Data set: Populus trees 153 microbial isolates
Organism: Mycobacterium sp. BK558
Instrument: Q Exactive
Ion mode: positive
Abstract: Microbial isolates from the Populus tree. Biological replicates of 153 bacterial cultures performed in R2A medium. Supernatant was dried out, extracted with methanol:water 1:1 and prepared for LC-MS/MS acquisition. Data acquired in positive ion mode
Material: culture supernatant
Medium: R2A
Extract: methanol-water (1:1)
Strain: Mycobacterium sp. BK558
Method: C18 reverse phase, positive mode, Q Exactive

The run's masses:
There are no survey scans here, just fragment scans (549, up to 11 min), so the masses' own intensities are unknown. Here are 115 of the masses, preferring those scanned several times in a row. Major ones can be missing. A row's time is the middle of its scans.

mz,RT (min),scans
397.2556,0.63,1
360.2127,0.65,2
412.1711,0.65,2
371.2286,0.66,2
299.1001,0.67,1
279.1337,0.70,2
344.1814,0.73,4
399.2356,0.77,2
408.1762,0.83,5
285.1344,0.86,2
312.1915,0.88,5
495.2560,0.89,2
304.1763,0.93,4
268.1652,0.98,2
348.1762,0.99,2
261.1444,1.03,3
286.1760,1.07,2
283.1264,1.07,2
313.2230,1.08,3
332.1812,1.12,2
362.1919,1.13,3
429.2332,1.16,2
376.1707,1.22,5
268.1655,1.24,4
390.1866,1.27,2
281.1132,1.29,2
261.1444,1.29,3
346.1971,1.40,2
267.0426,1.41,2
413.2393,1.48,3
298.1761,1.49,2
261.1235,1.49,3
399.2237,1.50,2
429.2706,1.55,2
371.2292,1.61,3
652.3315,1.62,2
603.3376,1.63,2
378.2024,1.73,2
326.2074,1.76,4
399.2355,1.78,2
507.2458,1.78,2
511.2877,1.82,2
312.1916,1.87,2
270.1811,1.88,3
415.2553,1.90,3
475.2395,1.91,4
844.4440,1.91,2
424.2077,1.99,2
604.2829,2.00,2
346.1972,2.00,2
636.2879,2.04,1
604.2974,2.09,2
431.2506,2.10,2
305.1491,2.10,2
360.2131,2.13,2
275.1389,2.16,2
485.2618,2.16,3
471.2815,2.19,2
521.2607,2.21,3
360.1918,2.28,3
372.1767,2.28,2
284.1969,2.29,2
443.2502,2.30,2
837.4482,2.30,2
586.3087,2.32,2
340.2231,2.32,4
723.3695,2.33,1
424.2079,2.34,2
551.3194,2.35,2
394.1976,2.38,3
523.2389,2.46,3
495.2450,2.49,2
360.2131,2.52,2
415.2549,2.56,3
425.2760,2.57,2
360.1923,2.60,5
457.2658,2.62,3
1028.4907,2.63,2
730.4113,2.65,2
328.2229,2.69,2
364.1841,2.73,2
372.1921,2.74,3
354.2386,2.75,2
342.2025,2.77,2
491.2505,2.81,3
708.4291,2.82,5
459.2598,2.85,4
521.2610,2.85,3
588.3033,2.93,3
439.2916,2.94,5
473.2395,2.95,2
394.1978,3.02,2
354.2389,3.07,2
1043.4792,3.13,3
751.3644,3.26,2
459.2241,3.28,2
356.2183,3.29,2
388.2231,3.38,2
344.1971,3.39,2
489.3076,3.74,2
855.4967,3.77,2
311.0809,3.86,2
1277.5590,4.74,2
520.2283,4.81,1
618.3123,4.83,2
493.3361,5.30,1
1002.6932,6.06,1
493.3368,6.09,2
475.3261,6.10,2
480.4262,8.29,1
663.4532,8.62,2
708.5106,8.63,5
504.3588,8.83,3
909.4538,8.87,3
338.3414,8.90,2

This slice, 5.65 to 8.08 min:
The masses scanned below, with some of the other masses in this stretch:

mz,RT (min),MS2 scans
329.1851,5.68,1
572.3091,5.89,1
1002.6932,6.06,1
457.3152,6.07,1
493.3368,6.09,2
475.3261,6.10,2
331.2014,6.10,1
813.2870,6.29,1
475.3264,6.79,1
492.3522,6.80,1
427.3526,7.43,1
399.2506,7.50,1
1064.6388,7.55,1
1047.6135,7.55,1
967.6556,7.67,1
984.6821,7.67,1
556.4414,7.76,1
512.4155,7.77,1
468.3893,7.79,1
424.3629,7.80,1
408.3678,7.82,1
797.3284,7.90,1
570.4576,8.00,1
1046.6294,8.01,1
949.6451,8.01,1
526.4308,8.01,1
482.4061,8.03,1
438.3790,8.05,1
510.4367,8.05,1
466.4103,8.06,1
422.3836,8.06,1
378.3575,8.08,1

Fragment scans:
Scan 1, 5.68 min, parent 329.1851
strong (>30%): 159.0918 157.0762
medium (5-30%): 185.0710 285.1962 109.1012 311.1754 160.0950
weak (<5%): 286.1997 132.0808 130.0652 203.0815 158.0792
Ion C19H25N2O3+, likely [M+H]+ of C19H24N2O3; structure open.
Peak formulas, by exact mass: 109.1012 = C8H13+; 157.0762 = C10H9N2+; 159.0918 = C10H11N2+; 185.0710 = C11H9N2O+; 285.1962 = C18H25N2O+; 311.1754 = C19H23N2O2+

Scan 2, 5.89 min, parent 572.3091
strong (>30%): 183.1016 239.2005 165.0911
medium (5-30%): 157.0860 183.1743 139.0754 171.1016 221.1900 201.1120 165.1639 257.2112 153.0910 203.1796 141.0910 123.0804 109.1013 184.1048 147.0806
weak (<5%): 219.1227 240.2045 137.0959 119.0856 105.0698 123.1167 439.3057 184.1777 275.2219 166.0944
Low-mass fragments fit 171.1016 C9H15O3+, 165.1639 C12H21+, 157.0860 C8H13O3+, 141.0910 C8H13O2+, 123.0804 C8H11O+, 109.1013 C8H13+.

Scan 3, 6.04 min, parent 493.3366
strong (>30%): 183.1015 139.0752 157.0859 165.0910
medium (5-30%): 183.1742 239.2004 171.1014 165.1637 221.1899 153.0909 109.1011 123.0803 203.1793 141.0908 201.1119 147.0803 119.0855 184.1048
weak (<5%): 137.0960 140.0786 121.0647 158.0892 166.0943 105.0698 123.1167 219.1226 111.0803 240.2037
Ion formula probably C25H49O9+.
Peak formulas, by exact mass: 109.1011 = C8H13+; 119.0855 = C9H11+; 121.0647 = C8H9O+; 123.0803 = C8H11O+; 137.0960 = C9H13O+; 139.0752 = C8H11O2+; 141.0908 = C8H13O2+; 147.0803 = C10H11O+; 153.0909 = C9H13O2+; 157.0859 = C8H13O3+; 165.0910 = C10H13O2+; 165.1637 = C12H21+; 171.1014 = C9H15O3+; 183.1015 = C10H15O3+; 183.1742 = C12H23O+; 201.1119 = C10H17O4+; 203.1793 = C15H23+; 221.1899 = C15H25O+; 239.2004 = C15H27O2+

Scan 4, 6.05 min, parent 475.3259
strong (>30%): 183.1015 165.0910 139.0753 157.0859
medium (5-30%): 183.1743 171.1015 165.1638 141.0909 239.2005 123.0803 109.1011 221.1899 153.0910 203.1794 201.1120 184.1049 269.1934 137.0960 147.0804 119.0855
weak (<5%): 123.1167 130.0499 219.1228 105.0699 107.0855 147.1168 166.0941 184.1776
Ion formula probably C25H47O8+. This ion alone may not settle the call.
Peak formulas, by exact mass: 109.1011 = C8H13+; 119.0855 = C9H11+; 123.0803 = C8H11O+; 123.1167 = C9H15+; 137.0960 = C9H13O+; 139.0753 = C8H11O2+; 141.0909 = C8H13O2+; 147.0804 = C10H11O+; 153.0910 = C9H13O2+; 157.0859 = C8H13O3+; 165.0910 = C10H13O2+; 165.1638 = C12H21+; 171.1015 = C9H15O3+; 183.1015 = C10H15O3+; 183.1743 = C12H23O+; 201.1120 = C10H17O4+; 203.1794 = C15H23+; 221.1899 = C15H25O+; 239.2005 = C15H27O2+

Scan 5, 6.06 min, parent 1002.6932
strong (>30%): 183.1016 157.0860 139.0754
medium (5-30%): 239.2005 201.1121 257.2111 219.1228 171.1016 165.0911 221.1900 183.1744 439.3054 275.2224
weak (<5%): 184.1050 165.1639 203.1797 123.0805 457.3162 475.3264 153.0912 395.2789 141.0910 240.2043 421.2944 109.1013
Low-mass fragments fit 171.1016 C9H15O3+, 157.0860 C8H13O3+.

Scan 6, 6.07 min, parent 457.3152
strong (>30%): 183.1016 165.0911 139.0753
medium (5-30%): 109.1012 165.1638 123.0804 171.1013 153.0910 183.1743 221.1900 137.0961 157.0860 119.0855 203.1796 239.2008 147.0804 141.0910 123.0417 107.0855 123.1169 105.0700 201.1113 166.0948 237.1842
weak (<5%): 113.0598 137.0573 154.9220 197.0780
Tentative formulas, best first: C25H45O7+, score 0.57. If right, neutral C25H44O7, [M+H]+. Assuming C25H45O7+: peaks explained: 239.2008 C15H27O2+, 237.1842 C15H25O2+, 221.1900 C15H25O+, 203.1796 C15H23+, 183.1743 C12H23O+, 183.1016 C10H15O3+, 171.1013 C9H15O3+, 165.1638 C12H21+, 165.0911 C10H13O2+, 157.0860 C8H13O3+, 153.0910 C9H13O2+, 147.0804 C10H11O+, 141.0910 C8H13O2+, 139.0753 C8H11O2+, 137.0961 C9H13O+, 123.1169 C9H15+, 123.0804 C8H11O+, 119.0855 C9H11+, 113.0598 C6H9O2+, 109.1012 C8H13+, 107.0855 C8H11+, 105.0700 C8H9+.

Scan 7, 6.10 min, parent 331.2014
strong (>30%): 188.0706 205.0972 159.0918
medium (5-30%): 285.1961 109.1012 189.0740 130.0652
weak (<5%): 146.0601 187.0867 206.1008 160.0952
Trp-C8:0, C19H26N2O3, [M+H]+, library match (level 2). SMILES CCCCCCCC(=O)NC(Cc1c[nH]c2ccccc12)C(=O)O No standard was run, so an isomer is possible.
Peak formulas, by exact mass: 109.1012 = C8H13+; 130.0652 = C9H8N+ indolylmethyl (quinolinium); 146.0601 = C9H8NO+; 159.0918 = C10H11N2+ tryptophan immonium; 187.0867 = C11H11N2O+; 188.0706 = C11H10NO2+ (*C(Cc1c[nH]c2ccccc12)C(=O)O); 205.0972 = C11H13N2O2+ (*NC(Cc1c[nH]c2ccccc12)C(=O)O); 285.1961 = C18H25N2O+

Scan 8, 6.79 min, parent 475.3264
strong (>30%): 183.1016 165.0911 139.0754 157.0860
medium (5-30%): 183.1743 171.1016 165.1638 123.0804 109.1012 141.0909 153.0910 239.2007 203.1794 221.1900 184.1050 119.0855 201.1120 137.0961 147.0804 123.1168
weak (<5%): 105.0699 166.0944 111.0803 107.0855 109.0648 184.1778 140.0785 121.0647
Tentative formulas, best first: C25H47O8+, score 0.77. If right, neutral C25H46O8, [M+H]+. Assuming C25H47O8+: peaks explained: 239.2007 C15H27O2+, 221.1900 C15H25O+, 203.1794 C15H23+, 201.1120 C10H17O4+, 183.1743 C12H23O+, 183.1016 C10H15O3+, 171.1016 C9H15O3+, 165.1638 C12H21+, 165.0911 C10H13O2+, 157.0860 C8H13O3+, 153.0910 C9H13O2+, 147.0804 C10H11O+, 141.0909 C8H13O2+, 139.0754 C8H11O2+, 137.0961 C9H13O+, 123.1168 C9H15+, 123.0804 C8H11O+, 119.0855 C9H11+, 111.0803 C7H11O+, 109.1012 C8H13+, 107.0855 C8H11+, 105.0699 C8H9+.

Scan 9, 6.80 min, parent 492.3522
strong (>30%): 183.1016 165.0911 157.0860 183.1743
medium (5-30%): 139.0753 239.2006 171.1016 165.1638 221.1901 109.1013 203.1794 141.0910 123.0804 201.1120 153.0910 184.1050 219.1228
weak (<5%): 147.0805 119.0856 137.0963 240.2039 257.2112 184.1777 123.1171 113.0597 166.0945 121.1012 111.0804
Ion formula probably C25H50NO8+.
Peak formulas, by exact mass: 109.1013 = C8H13+; 119.0856 = C9H11+; 123.0804 = C8H11O+; 139.0753 = C8H11O2+; 141.0910 = C8H13O2+; 147.0805 = C10H11O+; 153.0910 = C9H13O2+; 157.0860 = C8H13O3+; 165.0911 = C10H13O2+; 165.1638 = C12H21+; 171.1016 = C9H15O3+; 183.1016 = C10H15O3+; 183.1743 = C12H23O+; 201.1120 = C10H17O4+; 203.1794 = C15H23+; 219.1228 = C10H19O5+; 221.1901 = C15H25O+; 239.2006 = C15H27O2+

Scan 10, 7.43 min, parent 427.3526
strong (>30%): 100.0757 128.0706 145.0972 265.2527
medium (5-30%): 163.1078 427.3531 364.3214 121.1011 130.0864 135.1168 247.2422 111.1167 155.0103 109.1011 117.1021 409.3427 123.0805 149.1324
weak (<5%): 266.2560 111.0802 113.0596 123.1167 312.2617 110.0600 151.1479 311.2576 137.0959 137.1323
Ion C24H47N2O4+, likely [M+H]+ of C24H46N2O4; structure open. Likely class: Carboxylic acids and derivatives.
Peak formulas, by exact mass: 100.0757 = C5H10NO+; 109.1011 = C8H13+; 111.0802 = C7H11O+; 111.1167 = C8H15+; 113.0596 = C6H9O2+; 117.1021 = C5H13N2O+; 121.1011 = C9H13+; 123.0805 = C8H11O+; 128.0706 = C6H10NO2+; 130.0864 = C6H12NO2+; 135.1168 = C10H15+; 145.0972 = C6H13N2O2+; 149.1324 = C11H17+; 163.1078 = C6H15N2O3+; 247.2422 = C18H31+; 265.2527 = C18H33O+; 364.3214 = C23H42NO2+; 409.3427 = C24H45N2O3+; 427.3531 = precursor

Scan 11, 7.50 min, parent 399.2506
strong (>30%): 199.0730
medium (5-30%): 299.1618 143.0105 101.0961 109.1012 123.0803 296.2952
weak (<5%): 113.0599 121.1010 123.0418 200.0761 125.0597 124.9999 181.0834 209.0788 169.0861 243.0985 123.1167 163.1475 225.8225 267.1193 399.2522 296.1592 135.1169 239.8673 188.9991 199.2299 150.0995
C18H39O7P, [M+H]+: Tri(butoxyethyl)phosphate or an isomer (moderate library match). CCCCOCCOP(=O)(OCCOCCCC)OCCOCCCC. Belongs to Organic acids and derivatives > Organic phosphoric acids and derivatives.
Peak formulas, by exact mass: 124.9999 = C2H6O4P+; 143.0105 = C2H8O5P+; 199.0730 = C6H16O5P+; 243.0985 = C8H20O6P+; 299.1618 = C12H28O6P+; 399.2522 = precursor

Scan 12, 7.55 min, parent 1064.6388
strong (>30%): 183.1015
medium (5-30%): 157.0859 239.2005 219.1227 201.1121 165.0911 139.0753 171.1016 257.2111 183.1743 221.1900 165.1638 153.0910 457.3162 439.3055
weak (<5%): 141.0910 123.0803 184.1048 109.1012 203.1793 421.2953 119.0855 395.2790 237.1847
Low-mass fragments fit 171.1016 C9H15O3+, 165.1638 C12H21+, 157.0859 C8H13O3+.

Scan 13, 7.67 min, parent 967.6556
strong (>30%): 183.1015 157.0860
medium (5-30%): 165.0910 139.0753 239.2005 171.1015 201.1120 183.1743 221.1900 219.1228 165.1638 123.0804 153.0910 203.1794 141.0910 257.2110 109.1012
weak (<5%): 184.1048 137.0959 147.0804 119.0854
Low-mass fragments fit 171.1015 C9H15O3+, 165.1638 C12H21+, 157.0860 C8H13O3+, 141.0910 C8H13O2+, 123.0804 C8H11O+, 109.1012 C8H13+.

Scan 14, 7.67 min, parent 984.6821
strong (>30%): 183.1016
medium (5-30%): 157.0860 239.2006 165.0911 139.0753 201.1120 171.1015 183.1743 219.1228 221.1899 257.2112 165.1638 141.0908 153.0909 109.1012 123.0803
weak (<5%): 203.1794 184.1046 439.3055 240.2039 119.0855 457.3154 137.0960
Low-mass fragments fit 171.1015 C9H15O3+, 165.1638 C12H21+, 157.0860 C8H13O3+, 141.0908 C8H13O2+, 123.0803 C8H11O+, 109.1012 C8H13+.

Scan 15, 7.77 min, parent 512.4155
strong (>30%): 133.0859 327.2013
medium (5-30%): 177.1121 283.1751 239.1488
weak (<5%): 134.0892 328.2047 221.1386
Ion C26H58NO8+, likely [M+NH4]+ of C26H54O8; structure open. Likely class: Organooxygen compounds.
Structure candidates for C26H54O8 [M+NH4]+, most likely first: Dodecylheptaglycol, CCCCCCCCCCCCOCCOCCOCCOCCOCCOCCOCCO (0.38); CCCCCCCCCCC(C)OCCOCCOCCOCCOCCOCCOCCO (in silico) (0.04); CCCCCCCC(CCCC)OCCOCCOCCOCCOCCOCCOCCO (0.04); something else (0.54)
Peak formulas, by exact mass: 133.0859 = C6H13O3+; 177.1121 = C8H17O4+; 239.1488 = C10H23O6+; 283.1751 = C12H27O7+; 327.2013 = C14H31O8+

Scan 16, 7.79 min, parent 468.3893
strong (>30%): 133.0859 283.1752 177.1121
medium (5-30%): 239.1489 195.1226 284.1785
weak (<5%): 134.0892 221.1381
Ion C24H54NO7+, likely [M+NH4]+ of C24H50O7; structure open. Likely class: Organooxygen compounds.
Peak formulas, by exact mass: 195.1226 = C8H19O5+; 239.1489 = C10H23O6+; 283.1752 = C12H27O7+

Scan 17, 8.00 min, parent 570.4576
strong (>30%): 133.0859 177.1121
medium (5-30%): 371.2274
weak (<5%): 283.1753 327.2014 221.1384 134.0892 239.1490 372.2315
Ion C29H64NO9+, likely [M+NH4]+ of C29H60O9; structure open. Likely class: Organooxygen compounds.
Structure candidates for C29H60O9 [M+NH4]+, most likely first: CCCCCCCCCCCC(C)OCCOCCOCCOCCOCCOCCOCCOCCO (0.27); CCCCCCCCCCCCCOCCOCCOCCOCCOCCOCCOCCOCCO (0.18); something else (0.55)
Peak formulas, by exact mass: 133.0859 = C6H13O3+; 177.1121 = C8H17O4+; 283.1753 = C12H27O7+; 327.2014 = C14H31O8+; 371.2274 = C16H35O9+

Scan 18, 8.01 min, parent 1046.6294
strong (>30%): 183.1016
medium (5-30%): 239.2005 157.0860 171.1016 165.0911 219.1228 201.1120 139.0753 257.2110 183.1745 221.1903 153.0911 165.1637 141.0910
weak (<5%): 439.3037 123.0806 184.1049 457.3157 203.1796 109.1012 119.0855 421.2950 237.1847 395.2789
Low-mass fragments fit 171.1016 C9H15O3+, 165.1637 C12H21+, 157.0860 C8H13O3+, 141.0910 C8H13O2+.

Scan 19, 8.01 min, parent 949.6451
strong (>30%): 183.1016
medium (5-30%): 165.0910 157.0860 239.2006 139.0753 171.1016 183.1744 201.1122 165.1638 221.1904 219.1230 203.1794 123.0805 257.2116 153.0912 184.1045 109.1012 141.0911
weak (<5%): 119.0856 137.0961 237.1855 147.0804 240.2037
Low-mass fragments fit 171.1016 C9H15O3+, 165.1638 C12H21+, 157.0860 C8H13O3+, 141.0911 C8H13O2+, 123.0805 C8H11O+, 109.1012 C8H13+.

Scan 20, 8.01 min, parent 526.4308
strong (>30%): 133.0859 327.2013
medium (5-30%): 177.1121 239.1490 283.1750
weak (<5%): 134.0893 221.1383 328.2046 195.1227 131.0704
Ion C27H60NO8+, likely [M+NH4]+ of C27H56O8; structure open. Likely class: Organooxygen compounds.
Structure candidates for C27H56O8 [M+NH4]+, most likely first: CCCCCCCCCCCCCOCCOCCOCCOCCOCCOCCOCCO (0.17); CCCCCCCCCCCC(C)OCCOCCOCCOCCOCCOCCOCCO (in silico) (0.09); something else (0.74)
Peak formulas, by exact mass: 239.1490 = C10H23O6+; 283.1750 = C12H27O7+; 327.2013 = C14H31O8+

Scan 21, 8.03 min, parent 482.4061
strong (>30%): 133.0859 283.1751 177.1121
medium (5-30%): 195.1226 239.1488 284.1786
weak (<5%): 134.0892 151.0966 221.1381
Ion C25H56NO7+, likely [M+NH4]+ of C25H52O7; structure open. Likely class: Organooxygen compounds.
Structure candidates for C25H52O7 [M+NH4]+, most likely first: CCCCCCCCCCCCCOCCOCCOCCOCCOCCOCCO (0.24); CCCCCCCCCCCC(C)OCCOCCOCCOCCOCCOCCO (in silico) (0.08); something else (0.68)
Peak formulas, by exact mass: 195.1226 = C8H19O5+; 239.1488 = C10H23O6+; 283.1751 = C12H27O7+

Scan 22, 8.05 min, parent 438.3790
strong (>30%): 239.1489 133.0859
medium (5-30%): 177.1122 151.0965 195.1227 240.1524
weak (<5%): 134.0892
Ion C23H52NO6+, likely [M+NH4]+ of C23H48O6; structure open.
Structure candidates for C23H48O6 [M+NH4]+, most likely first: 2-[2-[2-[2-(2-tridecoxyethoxy)ethoxy]ethoxy]ethoxy]ethanol, CCCCCCCCCCCCCOCCOCCOCCOCCOCCO (0.13); CCCCCCCCCCCC(C)OCCOCCOCCOCCOCCO (in silico) (0.12); something else (0.75)
Peak formulas, by exact mass: 151.0965 = C6H15O4+; 195.1227 = C8H19O5+; 239.1489 = C10H23O6+

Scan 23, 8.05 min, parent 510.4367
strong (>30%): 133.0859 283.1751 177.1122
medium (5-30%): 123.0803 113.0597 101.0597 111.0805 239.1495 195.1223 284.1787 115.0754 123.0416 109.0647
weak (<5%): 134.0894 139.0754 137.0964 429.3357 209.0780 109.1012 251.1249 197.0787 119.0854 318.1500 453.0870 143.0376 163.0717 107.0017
Ion C27H60NO7+, likely [M+NH4]+ of C27H56O7; structure open.
Structure candidates for C27H56O7 [M+NH4]+, most likely first: CCCCCCCCCCCCCCCOCCOCCOCCOCCOCCOCCO (0.33); CCCCCCCCCCCCCC(C)OCCOCCOCCOCCOCCOCCO (in silico) (0.06); something else (0.61)
Peak formulas, by exact mass: 101.0597 = C5H9O2+; 109.0647 = C7H9O+; 109.1012 = C8H13+; 111.0805 = C7H11O+; 113.0597 = C6H9O2+; 115.0754 = C6H11O2+; 123.0803 = C8H11O+; 137.0964 = C9H13O+; 139.0754 = C8H11O2+; 195.1223 = C8H19O5+; 239.1495 = C10H23O6+; 283.1751 = C12H27O7+

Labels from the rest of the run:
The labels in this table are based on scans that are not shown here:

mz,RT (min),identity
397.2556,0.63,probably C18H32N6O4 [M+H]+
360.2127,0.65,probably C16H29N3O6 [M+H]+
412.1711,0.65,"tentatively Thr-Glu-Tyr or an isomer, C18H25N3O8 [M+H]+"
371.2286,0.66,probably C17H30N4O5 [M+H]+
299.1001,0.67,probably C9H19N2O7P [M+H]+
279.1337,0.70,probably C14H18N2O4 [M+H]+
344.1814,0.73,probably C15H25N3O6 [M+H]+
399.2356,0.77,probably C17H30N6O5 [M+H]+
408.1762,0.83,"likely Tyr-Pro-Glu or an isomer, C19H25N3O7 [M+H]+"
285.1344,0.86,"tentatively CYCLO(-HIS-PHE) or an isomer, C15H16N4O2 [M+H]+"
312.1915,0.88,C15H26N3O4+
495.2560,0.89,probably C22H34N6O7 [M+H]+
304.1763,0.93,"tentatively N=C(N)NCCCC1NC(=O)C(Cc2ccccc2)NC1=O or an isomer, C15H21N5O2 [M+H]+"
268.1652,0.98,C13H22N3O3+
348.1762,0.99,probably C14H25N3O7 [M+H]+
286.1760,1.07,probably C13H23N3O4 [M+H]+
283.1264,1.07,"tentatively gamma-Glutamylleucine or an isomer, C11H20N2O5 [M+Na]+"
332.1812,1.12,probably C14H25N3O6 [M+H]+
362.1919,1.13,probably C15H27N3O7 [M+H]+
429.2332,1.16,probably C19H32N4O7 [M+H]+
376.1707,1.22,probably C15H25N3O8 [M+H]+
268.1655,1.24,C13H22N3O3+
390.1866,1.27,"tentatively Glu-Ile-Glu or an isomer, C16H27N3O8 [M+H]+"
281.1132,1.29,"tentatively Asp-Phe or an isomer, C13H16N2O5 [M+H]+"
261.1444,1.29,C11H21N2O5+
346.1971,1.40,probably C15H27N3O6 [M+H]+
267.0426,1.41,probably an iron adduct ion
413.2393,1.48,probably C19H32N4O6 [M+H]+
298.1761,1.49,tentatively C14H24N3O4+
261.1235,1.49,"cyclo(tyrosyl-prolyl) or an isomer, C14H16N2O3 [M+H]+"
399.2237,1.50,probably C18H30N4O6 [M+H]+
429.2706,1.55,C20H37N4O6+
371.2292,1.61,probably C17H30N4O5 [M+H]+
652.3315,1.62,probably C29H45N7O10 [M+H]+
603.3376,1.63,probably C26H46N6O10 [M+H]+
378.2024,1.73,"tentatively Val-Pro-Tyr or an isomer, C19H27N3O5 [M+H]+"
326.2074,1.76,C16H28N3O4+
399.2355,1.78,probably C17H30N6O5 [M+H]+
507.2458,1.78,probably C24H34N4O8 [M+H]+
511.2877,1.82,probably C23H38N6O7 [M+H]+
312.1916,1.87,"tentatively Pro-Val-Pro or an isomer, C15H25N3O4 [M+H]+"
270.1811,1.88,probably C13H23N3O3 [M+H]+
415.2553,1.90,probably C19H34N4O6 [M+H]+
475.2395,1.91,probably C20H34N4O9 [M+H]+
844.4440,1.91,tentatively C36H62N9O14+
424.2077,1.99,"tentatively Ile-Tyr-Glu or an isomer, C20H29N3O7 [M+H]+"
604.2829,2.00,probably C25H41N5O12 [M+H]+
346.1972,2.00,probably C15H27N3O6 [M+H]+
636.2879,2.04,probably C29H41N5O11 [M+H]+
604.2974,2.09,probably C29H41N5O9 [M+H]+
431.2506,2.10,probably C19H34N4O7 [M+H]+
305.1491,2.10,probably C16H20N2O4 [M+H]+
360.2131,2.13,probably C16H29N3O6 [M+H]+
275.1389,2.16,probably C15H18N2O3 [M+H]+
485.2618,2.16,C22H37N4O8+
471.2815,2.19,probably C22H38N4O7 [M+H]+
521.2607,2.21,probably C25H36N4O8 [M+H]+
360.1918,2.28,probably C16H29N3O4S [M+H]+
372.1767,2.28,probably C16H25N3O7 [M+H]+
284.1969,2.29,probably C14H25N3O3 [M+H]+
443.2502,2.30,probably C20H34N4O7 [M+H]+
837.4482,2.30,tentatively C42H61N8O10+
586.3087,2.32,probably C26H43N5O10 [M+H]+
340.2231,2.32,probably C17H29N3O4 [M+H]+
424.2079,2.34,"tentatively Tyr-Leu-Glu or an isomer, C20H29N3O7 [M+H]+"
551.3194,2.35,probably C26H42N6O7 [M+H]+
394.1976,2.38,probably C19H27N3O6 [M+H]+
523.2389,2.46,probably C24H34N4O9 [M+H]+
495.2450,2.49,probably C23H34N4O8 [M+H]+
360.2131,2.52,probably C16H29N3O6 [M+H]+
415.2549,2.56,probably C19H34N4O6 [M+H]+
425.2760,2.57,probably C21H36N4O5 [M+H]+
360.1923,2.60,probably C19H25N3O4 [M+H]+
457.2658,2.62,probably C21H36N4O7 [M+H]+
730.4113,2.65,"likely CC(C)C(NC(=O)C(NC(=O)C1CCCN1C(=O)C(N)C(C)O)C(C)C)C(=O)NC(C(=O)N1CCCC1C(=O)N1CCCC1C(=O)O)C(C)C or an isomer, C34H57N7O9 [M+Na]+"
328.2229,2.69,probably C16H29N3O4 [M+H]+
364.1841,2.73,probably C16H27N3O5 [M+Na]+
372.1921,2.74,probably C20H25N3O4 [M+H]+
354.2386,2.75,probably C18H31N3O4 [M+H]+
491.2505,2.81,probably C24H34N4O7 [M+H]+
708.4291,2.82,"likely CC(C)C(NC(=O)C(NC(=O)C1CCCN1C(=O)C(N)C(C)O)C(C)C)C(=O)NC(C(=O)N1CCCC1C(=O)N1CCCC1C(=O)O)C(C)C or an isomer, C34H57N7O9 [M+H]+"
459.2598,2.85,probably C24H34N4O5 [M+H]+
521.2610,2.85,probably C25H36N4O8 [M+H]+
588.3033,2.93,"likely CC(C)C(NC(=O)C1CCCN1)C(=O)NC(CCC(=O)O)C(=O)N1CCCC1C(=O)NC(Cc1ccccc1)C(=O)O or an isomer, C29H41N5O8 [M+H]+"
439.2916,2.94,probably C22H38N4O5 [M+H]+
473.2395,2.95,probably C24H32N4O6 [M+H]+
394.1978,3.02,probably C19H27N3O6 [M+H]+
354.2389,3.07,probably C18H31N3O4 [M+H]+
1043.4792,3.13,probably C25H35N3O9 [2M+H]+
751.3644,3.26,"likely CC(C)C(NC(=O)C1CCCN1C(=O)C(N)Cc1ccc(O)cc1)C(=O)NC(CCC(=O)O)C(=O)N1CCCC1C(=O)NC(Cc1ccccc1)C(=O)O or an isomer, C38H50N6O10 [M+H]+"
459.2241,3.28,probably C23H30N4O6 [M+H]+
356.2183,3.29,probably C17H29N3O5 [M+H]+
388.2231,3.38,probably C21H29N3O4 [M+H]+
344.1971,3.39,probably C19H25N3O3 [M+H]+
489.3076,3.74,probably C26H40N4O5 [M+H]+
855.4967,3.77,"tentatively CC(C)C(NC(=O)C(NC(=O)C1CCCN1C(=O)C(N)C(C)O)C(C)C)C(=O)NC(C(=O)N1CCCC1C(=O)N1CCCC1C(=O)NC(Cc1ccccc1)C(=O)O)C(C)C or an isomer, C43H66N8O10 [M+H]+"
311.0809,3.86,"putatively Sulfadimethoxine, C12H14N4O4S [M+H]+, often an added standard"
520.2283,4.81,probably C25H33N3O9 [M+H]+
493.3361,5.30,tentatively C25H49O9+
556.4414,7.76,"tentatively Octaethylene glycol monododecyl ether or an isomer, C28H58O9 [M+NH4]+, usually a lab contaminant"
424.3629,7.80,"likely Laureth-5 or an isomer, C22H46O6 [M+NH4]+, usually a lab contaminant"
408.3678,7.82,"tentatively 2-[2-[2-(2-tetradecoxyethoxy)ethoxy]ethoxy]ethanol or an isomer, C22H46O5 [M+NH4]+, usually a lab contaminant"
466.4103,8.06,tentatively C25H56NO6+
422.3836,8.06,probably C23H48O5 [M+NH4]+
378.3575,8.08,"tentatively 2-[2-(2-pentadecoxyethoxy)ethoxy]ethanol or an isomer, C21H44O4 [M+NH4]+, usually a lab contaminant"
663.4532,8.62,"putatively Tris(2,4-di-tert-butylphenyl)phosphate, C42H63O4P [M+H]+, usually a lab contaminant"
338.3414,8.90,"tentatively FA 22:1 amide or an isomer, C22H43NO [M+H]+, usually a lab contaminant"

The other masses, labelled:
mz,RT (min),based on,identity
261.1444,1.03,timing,probably [M+H]+ of the molecule that gives 283.1264 (tentatively gamma-Glutamylleucine or an isomer)
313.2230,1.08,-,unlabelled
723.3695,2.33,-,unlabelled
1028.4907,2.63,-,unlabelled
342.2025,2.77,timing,probably [M+H]+ of the molecule that gives 364.1841 (C16H27N3O5)
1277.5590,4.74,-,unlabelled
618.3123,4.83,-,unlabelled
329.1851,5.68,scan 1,probably C19H24N2O3 [M+H]+
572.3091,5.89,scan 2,unlabelled
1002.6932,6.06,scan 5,unlabelled
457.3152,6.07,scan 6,unlabelled
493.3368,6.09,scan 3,tentatively C25H49O9+
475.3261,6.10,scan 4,tentatively C25H47O8+
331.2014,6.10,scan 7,"putatively Trp-C8:0, C19H26N2O3 [M+H]+"
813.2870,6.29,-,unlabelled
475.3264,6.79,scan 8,unlabelled
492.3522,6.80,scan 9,tentatively C25H50NO8+
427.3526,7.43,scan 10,probably C24H46N2O4 [M+H]+
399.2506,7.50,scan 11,"tentatively Tri(butoxyethyl)phosphate or an isomer, C18H39O7P [M+H]+, usually a lab contaminant"
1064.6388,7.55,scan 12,unlabelled
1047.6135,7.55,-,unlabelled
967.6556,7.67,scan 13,unlabelled
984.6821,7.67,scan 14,unlabelled
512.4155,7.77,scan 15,probably C26H54O8 [M+NH4]+
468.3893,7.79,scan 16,probably C24H50O7 [M+NH4]+
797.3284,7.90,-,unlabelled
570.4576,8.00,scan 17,probably C29H60O9 [M+NH4]+
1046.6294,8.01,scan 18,unlabelled
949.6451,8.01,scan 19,unlabelled
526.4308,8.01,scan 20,probably C27H56O8 [M+NH4]+
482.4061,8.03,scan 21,probably C25H52O7 [M+NH4]+
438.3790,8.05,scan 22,probably C23H48O6 [M+NH4]+
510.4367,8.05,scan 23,probably C27H56O7 [M+NH4]+
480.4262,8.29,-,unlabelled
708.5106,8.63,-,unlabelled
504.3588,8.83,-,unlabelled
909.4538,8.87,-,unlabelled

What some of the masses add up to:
- At 1.07 min, 2 masses probably come from one molecule, tentatively gamma-Glutamylleucine or an isomer (C11H20N2O5): 283.1264 [M+Na]+ and 261.1444 [M+H]+.
- At 2.73 min, 2 masses probably come from one molecule, C16H27N3O5: 364.1841 [M+Na]+ and 342.2025 [M+H]+.